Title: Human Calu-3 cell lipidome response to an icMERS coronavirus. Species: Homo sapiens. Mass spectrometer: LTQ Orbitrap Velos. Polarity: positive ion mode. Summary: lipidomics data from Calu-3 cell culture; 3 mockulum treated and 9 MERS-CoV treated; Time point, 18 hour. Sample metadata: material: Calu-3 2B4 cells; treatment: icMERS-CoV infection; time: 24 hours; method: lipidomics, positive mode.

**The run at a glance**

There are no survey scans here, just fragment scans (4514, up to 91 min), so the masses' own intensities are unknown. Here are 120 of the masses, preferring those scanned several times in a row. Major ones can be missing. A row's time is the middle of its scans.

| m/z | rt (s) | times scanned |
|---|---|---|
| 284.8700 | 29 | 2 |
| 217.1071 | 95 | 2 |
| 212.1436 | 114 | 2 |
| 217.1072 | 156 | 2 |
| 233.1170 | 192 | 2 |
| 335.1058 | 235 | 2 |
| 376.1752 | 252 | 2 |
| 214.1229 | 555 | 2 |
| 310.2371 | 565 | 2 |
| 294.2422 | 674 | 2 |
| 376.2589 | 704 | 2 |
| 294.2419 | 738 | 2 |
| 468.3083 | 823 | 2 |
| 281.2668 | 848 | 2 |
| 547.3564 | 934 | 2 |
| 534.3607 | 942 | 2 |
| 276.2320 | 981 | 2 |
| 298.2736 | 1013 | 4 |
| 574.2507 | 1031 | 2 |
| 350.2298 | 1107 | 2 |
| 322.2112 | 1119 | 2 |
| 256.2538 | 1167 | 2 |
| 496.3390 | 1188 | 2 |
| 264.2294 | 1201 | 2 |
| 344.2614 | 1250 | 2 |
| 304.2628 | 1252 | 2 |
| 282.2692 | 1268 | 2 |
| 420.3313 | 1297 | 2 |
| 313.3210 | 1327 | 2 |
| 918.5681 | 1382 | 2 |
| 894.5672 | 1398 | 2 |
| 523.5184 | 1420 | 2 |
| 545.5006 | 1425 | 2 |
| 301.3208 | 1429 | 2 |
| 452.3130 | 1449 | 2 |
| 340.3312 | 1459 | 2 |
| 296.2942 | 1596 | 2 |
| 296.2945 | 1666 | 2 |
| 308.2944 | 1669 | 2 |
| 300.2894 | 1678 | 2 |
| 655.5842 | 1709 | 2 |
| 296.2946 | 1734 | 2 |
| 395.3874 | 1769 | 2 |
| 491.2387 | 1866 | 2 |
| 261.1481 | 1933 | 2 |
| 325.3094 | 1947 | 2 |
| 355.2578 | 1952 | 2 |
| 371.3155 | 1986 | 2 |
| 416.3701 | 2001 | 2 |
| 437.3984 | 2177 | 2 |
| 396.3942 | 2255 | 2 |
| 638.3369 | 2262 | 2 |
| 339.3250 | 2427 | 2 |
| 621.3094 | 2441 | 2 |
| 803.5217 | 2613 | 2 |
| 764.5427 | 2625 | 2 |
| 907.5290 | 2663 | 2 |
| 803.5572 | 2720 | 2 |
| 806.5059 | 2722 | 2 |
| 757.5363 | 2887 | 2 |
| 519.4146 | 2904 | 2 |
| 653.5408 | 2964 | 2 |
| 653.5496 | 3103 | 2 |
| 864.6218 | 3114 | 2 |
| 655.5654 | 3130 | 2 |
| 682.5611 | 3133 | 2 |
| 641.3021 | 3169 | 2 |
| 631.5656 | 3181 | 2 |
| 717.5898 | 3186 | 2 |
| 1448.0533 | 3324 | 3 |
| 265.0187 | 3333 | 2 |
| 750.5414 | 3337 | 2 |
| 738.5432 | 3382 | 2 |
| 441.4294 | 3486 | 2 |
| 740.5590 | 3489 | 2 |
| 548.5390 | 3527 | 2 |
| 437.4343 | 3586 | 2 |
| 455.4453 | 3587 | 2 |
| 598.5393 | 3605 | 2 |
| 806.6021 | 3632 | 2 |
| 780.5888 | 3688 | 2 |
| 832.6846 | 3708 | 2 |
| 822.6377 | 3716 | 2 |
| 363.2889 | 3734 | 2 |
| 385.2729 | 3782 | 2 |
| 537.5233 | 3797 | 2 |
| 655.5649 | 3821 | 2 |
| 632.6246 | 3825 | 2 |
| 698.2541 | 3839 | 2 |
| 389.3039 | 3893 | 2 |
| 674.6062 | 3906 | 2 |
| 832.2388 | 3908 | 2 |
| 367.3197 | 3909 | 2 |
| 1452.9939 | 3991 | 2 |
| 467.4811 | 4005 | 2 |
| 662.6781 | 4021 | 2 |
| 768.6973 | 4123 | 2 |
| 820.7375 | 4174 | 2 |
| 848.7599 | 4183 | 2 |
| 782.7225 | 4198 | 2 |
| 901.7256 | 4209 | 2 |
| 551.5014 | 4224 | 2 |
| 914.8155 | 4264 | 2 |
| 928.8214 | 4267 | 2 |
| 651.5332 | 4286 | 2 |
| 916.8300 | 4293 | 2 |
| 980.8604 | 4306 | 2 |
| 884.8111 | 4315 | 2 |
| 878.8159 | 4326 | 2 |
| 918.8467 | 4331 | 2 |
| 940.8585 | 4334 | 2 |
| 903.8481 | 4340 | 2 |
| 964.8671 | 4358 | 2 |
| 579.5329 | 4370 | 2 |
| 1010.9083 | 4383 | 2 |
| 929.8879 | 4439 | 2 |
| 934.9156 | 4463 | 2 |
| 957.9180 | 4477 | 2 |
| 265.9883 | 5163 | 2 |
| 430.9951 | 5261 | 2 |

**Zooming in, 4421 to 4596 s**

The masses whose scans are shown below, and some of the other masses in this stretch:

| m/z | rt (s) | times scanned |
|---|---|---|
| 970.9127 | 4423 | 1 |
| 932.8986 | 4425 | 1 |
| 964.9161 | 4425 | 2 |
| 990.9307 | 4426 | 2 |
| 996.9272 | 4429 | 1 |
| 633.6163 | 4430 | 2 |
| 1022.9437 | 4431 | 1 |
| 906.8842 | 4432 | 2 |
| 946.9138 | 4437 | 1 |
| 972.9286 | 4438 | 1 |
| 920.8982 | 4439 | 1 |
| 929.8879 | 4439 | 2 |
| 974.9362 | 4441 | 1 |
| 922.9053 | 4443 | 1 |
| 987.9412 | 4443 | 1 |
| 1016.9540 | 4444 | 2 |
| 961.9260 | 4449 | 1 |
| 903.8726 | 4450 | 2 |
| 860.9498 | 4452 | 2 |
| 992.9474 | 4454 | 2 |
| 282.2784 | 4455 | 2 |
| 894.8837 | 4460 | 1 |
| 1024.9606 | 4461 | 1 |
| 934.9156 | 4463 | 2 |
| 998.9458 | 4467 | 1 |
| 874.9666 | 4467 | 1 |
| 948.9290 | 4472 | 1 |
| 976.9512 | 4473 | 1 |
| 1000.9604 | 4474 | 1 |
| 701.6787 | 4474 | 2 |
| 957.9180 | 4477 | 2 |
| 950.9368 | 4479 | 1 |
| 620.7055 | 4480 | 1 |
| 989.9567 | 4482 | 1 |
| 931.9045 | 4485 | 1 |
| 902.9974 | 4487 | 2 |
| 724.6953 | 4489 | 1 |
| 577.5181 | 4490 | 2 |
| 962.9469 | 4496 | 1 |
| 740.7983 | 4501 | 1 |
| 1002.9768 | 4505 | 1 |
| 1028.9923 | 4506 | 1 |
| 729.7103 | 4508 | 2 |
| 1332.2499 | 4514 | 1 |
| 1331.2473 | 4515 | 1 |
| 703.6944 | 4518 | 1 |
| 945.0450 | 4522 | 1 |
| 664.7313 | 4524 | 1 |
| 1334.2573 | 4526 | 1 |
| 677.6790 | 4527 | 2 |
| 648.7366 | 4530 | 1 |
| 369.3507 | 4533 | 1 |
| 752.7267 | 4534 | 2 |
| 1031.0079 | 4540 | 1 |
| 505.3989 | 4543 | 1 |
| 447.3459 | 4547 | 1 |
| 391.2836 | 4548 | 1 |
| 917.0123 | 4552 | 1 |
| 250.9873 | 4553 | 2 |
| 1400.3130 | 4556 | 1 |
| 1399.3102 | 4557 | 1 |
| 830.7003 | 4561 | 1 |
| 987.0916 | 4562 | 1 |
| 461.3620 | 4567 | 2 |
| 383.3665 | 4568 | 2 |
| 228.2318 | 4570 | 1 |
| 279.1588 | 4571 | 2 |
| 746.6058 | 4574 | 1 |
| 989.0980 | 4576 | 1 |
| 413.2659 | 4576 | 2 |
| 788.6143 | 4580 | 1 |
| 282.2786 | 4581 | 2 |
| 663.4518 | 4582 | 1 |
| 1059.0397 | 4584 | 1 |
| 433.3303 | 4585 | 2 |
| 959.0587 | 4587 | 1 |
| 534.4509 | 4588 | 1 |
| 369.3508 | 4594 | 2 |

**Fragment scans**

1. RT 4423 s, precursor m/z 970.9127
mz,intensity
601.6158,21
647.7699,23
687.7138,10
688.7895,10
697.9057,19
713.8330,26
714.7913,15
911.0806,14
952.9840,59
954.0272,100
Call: Best ion formula, uncertain: C63H120NO5+. A better scan would help confirm this.

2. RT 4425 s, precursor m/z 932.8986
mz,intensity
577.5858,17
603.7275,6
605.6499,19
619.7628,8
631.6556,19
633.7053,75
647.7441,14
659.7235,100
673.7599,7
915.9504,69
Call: Best ion formula, uncertain: C60H118NO5+. A better scan would help confirm this.

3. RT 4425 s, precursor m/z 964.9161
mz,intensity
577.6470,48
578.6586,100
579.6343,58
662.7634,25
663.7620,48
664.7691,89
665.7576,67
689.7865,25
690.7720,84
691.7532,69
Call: Best ion formula, uncertain: C61H120NO6+. What was isolated is the M+2 isotope of that ion.

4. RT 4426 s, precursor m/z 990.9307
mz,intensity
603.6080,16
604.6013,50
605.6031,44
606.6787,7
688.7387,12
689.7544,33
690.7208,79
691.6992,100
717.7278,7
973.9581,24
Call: Best ion formula, uncertain: C63H122NO6+. What was isolated is the M+2 isotope of that ion. (p = 0.61)

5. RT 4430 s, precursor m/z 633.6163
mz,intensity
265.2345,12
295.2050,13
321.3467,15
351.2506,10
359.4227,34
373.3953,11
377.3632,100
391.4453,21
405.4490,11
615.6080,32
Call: Precursor loses H2O to 615.6080. No confident formula. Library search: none.

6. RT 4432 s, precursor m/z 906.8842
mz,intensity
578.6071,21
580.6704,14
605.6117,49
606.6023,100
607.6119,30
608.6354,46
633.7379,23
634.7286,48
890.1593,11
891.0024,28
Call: Best ion formula, uncertain: C58H116NO5+.

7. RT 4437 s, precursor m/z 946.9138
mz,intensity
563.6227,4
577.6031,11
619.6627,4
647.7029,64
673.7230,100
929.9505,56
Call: Best ion formula, uncertain: C61H120NO5+. A better scan would help confirm this.

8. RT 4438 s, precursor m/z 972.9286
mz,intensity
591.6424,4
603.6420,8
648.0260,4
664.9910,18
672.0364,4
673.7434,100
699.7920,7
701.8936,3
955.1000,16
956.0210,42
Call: Best ion formula, uncertain: C63H122NO5+. (p = 0.57).
Peak assignments:
- m/z 603.6420 C42H83O+

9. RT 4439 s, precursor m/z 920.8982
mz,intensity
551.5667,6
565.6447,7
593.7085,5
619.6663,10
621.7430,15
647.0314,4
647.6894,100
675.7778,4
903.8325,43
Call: Best ion formula, uncertain: C59H118NO5+. A better scan would help confirm this.

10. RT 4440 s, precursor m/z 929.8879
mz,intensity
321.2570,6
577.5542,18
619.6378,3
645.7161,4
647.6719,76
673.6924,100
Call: Best ion formula, uncertain: C61H117O5+. A better scan would help confirm this. Much of the strong signal is not assigned to this ion.

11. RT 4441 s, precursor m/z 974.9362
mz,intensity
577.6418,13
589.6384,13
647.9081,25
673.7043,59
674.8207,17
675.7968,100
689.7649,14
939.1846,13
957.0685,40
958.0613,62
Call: Best ion formula, uncertain: C63H122NO5+. What was isolated is the M+2 isotope of that ion.

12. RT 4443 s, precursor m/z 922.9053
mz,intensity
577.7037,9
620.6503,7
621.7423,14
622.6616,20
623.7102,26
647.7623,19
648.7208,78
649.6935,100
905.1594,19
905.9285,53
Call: Best ion formula, uncertain: C59H118NO5+. What was isolated is the M+2 isotope of that ion.

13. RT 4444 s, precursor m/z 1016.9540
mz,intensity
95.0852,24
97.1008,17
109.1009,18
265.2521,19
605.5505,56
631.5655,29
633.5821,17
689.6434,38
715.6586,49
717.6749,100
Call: Level 3: TG 62:2 | C65H122O6 | [M+NH4]+.
Peak assignments:
- m/z 717.6749 C47H89O4+
- m/z 715.6586 C47H87O4+
- m/z 689.6434 C45H85O4+
- m/z 633.5821 C41H77O4+
- m/z 631.5655 C41H75O4+
- m/z 605.5505 C39H73O4+
- m/z 265.2521 C18H33O+
- m/z 109.1009 C8H13+
- m/z 97.1008 C7H13+
- m/z 95.0852 C7H11+

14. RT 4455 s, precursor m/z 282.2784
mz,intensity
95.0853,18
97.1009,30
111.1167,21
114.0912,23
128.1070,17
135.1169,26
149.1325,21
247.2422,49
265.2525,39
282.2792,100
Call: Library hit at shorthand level: FA 18:1 amide | C18H35NO | [M+H]+. (fatty acid amide).
Peak assignments:
- m/z 282.2792 C18H36NO+ (precursor)
- m/z 265.2525 C18H33O+
- m/z 247.2422 C18H31+
- m/z 149.1325 C11H17+
- m/z 135.1169 C10H15+
- m/z 128.1070 C7H14NO+
- m/z 114.0912 C6H12NO+
- m/z 111.1167 C8H15+
- m/z 97.1009 C7H13+
- m/z 95.0853 C7H11+

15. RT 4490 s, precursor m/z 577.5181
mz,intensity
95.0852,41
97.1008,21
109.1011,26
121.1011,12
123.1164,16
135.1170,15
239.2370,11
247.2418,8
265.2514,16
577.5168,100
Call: Composition C37H69O4+; not identified further. (p = 1.00). Class: Glycerolipids.
Peak assignments:
- m/z 577.5168 C37H69O4+ (precursor)
- m/z 265.2514 C18H33O+
- m/z 247.2418 C18H31+
- m/z 239.2370 C16H31O+
- m/z 135.1170 C10H15+
- m/z 123.1164 C9H15+
- m/z 121.1011 C9H13+
- m/z 109.1011 C8H13+
- m/z 97.1008 C7H13+
- m/z 95.0852 C7H11+

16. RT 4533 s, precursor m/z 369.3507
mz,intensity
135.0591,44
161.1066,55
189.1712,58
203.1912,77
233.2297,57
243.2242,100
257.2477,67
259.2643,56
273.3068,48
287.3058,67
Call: Composition C27H45+; not identified further. A better scan would help confirm this. Much of the strong signal is not assigned to this ion.

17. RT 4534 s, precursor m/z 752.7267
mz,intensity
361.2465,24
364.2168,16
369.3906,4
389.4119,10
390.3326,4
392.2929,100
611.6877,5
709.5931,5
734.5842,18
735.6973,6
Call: Best ion formula, uncertain: C51H94NO2+.

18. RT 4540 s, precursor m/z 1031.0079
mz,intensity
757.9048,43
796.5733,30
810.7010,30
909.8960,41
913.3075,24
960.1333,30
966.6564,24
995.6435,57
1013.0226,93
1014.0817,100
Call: Best ion formula, uncertain: C67H132NO5+. A better scan would help confirm this.

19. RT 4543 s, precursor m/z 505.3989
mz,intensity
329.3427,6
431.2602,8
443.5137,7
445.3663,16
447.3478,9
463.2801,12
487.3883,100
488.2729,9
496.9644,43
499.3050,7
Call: Best ion formula, uncertain: C30H53N2O4+. (p = 0.84).
Peak assignments:
- m/z 487.3883 C30H51N2O3+
- m/z 447.3478 C28H47O4+
- m/z 445.3663 C29H49O3+
- m/z 329.3427 C21H45O2+

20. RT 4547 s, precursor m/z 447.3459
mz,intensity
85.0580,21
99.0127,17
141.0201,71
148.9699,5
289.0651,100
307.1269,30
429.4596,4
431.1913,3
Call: Best ion formula, uncertain: C28H47O4+. A better scan would help confirm this. Much of the strong signal is not assigned to this ion.

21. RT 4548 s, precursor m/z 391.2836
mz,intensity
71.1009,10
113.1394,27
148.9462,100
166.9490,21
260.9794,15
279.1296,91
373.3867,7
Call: Best ion formula, uncertain: C24H39O4+. A better scan would help confirm this. Much of the strong signal is not assigned to this ion.

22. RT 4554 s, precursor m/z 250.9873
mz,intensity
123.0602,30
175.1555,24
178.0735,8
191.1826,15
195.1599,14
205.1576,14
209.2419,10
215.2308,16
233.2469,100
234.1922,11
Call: Likely inorganic or metal-containing ion. A better scan would help confirm this. (p = 0.78)

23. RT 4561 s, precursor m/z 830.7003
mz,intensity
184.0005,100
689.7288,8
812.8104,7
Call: Best ion formula, uncertain: C48H97NO7P+. A better scan would help confirm this. (p = 0.82).
Peak assignments:
- m/z 184.0005 C3H7NO6P+

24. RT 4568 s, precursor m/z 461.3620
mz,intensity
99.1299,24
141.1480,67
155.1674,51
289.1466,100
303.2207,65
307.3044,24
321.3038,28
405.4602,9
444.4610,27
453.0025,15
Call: Best ion formula, uncertain: C29H49O4+. A better scan would help confirm this. Much of the strong signal is not assigned to this ion.

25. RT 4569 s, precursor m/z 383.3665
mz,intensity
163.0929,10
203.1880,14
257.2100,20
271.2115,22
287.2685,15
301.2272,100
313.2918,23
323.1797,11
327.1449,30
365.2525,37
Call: Composition C28H47+; not identified further. A better scan would help confirm this. Much of the strong signal is not assigned to this ion.

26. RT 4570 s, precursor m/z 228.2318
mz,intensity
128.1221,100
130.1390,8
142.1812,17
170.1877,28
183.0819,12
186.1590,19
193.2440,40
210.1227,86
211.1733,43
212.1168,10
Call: Best ion formula, uncertain: C14H30NO+. Much of the strong signal is not assigned to this ion.

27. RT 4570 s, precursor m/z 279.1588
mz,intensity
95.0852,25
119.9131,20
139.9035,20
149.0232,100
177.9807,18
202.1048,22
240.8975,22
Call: Ion C16H23O4+, likely [M+H]+ of C16H22O4; structure open. (p = 0.95). Class: Benzene and substituted derivatives.
Peak assignments:
- m/z 149.0232 C8H5O3+
- m/z 95.0852 C7H11+

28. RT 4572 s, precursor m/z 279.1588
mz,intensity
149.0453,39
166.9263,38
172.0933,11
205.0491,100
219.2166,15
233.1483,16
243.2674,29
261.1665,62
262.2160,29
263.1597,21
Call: Composition C16H23O4+; not identified further. A better scan would help confirm this. Much of the strong signal is not assigned to this ion.

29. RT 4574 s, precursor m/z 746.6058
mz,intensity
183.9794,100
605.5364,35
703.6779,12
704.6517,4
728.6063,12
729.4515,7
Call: Best ion formula, uncertain: C42H85NO7P+.

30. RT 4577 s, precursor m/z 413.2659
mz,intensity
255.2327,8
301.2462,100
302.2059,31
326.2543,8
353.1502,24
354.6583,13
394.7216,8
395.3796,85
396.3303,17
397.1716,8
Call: Best ion formula, uncertain: C24H38NaO4+. A better scan would help confirm this.

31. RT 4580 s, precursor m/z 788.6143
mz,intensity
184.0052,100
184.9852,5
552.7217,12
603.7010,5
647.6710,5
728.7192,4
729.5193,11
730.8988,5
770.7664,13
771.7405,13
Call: Best ion formula, uncertain: C44H87NO8P+. Much of the strong signal is not assigned to this ion.

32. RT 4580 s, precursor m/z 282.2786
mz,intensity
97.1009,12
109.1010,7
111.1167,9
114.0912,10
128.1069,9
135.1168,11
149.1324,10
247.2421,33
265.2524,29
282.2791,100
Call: Lipid FA 18:1 amide (C18H35NO, [M+H]+), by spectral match. The chain is known only by its carbons and double bonds. (fatty acid amide).
Peak assignments:
- m/z 282.2791 C18H36NO+ (precursor)
- m/z 265.2524 C18H33O+
- m/z 247.2421 C18H31+
- m/z 149.1324 C11H17+
- m/z 135.1168 C10H15+
- m/z 128.1069 C7H14NO+
- m/z 114.0912 C6H12NO+
- m/z 111.1167 C8H15+
- m/z 109.1010 C8H13+
- m/z 97.1009 C7H13+

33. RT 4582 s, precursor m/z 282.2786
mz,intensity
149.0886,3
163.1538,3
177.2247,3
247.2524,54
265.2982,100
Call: Best ion formula, uncertain: C18H36NO+. Much of the strong signal is not assigned to this ion.

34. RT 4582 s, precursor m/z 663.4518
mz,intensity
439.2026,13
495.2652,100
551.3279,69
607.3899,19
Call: [M+H]+ of C42H63O4P; best candidate, uncertain: Tris(2,4-di-tert-butylphenyl)phosphate, CC(C)(C)c1ccc(OP(=O)(Oc2ccc(C(C)(C)C)cc2C(C)(C)C)Oc2ccc(C(C)(C)C)cc2C(C)(C)C)c(C(C)(C)C)c1. (p = 0.54). Class: Organic phosphoric acids and derivatives.
Peak assignments:
- m/z 607.3899 C38H56O4P+
- m/z 551.3279 C34H48O4P+
- m/z 495.2652 C30H40O4P+
- m/z 439.2026 C26H32O4P+
Candidates for C42H63O4P [M+H]+, with the chance of each:
- Tris(2,4-di-tert-butylphenyl)phosphate, CC(C)(C)c1ccc(OP(=O)(Oc2ccc(C(C)(C)C)cc2C(C)(C)C)Oc2ccc(C(C)(C)C)cc2C(C)(C)C)c(C(C)(C)C)c1 54%
- tris(3,5-ditert-butylphenyl) phosphate, CC(C)(C)c1cc(OP(=O)(Oc2cc(C(C)(C)C)cc(C(C)(C)C)c2)Oc2cc(C(C)(C)C)cc(C(C)(C)C)c2)cc(C(C)(C)C)c1 4%
- not listed 42%

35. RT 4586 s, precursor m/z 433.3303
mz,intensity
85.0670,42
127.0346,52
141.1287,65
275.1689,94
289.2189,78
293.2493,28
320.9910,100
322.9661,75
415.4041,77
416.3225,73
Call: Best ion formula, uncertain: C27H45O4+. Much of the strong signal is not assigned to this ion.

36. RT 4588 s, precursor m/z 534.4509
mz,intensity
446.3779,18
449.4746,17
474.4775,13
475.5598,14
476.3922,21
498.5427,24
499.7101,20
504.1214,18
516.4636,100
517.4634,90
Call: Best ion formula, uncertain: C33H60NO4+.

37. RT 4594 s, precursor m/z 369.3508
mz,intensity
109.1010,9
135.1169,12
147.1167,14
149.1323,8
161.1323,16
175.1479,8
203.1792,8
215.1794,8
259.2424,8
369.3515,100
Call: Composition C27H45+; not identified further. (p = 1.00). Class: Steroids and steroid derivatives.
Peak assignments:
- m/z 369.3515 C27H45+ (precursor)
- m/z 259.2424 C19H31+
- m/z 215.1794 C16H23+
- m/z 203.1792 C15H23+
- m/z 175.1479 C13H19+
- m/z 161.1323 C12H17+
- m/z 149.1323 C11H17+
- m/z 147.1167 C11H15+
- m/z 135.1169 C10H15+
- m/z 109.1010 C8H13+

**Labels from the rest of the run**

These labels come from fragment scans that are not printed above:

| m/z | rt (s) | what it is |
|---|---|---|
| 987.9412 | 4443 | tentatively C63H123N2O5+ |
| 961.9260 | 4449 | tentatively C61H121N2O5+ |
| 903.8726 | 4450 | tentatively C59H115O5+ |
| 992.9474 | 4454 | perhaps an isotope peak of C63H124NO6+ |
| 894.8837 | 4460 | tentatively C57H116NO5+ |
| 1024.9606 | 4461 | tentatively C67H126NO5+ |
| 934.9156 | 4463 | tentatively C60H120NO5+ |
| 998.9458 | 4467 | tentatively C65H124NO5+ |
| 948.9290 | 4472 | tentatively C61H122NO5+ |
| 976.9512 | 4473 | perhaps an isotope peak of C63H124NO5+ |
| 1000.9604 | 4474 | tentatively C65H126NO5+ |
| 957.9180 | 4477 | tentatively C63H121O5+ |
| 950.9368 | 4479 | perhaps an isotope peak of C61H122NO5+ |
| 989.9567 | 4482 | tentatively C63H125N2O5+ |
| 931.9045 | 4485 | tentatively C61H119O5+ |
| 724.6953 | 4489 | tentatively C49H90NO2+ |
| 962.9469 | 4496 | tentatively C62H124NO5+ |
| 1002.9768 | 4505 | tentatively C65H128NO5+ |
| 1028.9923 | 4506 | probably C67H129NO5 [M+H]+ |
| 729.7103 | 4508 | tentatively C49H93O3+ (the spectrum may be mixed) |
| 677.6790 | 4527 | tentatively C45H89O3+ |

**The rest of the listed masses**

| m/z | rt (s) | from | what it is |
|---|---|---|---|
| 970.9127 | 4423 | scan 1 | tentatively C63H120NO5+ |
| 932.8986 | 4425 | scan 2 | tentatively C60H118NO5+ |
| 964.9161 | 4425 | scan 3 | perhaps an isotope peak of C61H120NO6+ |
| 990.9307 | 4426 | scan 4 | perhaps an isotope peak of C63H122NO6+ |
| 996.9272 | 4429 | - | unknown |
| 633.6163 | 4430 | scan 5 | unknown |
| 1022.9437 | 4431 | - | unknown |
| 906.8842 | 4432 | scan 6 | tentatively C58H116NO5+ |
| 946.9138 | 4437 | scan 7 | tentatively C61H120NO5+ |
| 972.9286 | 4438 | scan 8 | tentatively C63H122NO5+ |
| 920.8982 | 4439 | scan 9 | tentatively C59H118NO5+ |
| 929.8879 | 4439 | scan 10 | tentatively C61H117O5+ (the spectrum may be mixed) |
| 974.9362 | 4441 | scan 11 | perhaps an isotope peak of C63H122NO5+ |
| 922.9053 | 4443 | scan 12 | perhaps an isotope peak of C59H118NO5+ |
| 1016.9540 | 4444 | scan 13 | TG 62:2, C65H122O6 [M+NH4]+ |
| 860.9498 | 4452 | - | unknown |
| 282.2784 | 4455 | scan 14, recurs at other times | putatively FA 18:1 amide, C18H35NO [M+H]+, usually a lab contaminant (perhaps background, or a peak's tail) |
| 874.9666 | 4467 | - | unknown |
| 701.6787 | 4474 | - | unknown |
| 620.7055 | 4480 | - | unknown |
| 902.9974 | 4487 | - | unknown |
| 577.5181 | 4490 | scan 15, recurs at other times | C37H69O4+ (perhaps background, or a peak's tail) |
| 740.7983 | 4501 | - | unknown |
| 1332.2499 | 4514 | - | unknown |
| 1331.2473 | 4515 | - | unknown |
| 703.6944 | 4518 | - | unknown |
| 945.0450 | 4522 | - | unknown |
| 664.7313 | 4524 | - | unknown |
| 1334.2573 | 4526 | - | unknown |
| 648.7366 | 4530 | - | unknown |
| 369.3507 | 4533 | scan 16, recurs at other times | probably C27H45+ (the spectrum may be mixed) (perhaps background, or a peak's tail) |
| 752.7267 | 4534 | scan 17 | tentatively C51H94NO2+ |
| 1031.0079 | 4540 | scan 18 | tentatively C67H132NO5+ |
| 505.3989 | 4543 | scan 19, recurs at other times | tentatively C30H53N2O4+ (perhaps background, or a peak's tail) |
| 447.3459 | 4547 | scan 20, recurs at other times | tentatively C28H47O4+ (the spectrum may be mixed) (perhaps background, or a peak's tail) |
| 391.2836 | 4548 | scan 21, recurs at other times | tentatively C24H39O4+ (the spectrum may be mixed) (perhaps background, or a peak's tail) |
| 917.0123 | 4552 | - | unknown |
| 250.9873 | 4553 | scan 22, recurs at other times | probably an inorganic or metal-containing ion (perhaps background, or a peak's tail) |
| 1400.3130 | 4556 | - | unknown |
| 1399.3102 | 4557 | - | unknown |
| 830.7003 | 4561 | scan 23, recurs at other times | tentatively C48H97NO7P+ (perhaps background, or a peak's tail) |
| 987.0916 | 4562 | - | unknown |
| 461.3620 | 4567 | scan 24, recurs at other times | tentatively C29H49O4+ (the spectrum may be mixed) (perhaps background, or a peak's tail) |
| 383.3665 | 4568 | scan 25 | probably C28H47+ (the spectrum may be mixed) |
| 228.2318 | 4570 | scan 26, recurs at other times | tentatively C14H30NO+ (the spectrum may be mixed) (perhaps background, or a peak's tail) |
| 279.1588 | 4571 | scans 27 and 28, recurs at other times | probably C16H22O4 [M+H]+ (perhaps background, or a peak's tail) |
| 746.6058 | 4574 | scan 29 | tentatively C42H85NO7P+ |
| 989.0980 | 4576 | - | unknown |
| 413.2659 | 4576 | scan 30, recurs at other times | tentatively C24H38NaO4+ (perhaps background, or a peak's tail) |
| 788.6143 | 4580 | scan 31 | tentatively C44H87NO8P+ (the spectrum may be mixed) |
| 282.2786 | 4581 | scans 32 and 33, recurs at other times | putatively FA 18:1 amide, C18H35NO [M+H]+, usually a lab contaminant (perhaps background, or a peak's tail) |
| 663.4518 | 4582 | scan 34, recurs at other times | tentatively Tris(2,4-di-tert-butylphenyl)phosphate, C42H63O4P [M+H]+, usually a lab contaminant (perhaps background, or a peak's tail) |
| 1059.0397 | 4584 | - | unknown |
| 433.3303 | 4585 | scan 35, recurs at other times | tentatively C27H45O4+ (the spectrum may be mixed) (perhaps background, or a peak's tail) |
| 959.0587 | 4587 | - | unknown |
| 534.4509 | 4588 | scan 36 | tentatively C33H60NO4+ |
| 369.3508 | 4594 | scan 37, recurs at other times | C27H45+ (perhaps background, or a peak's tail) |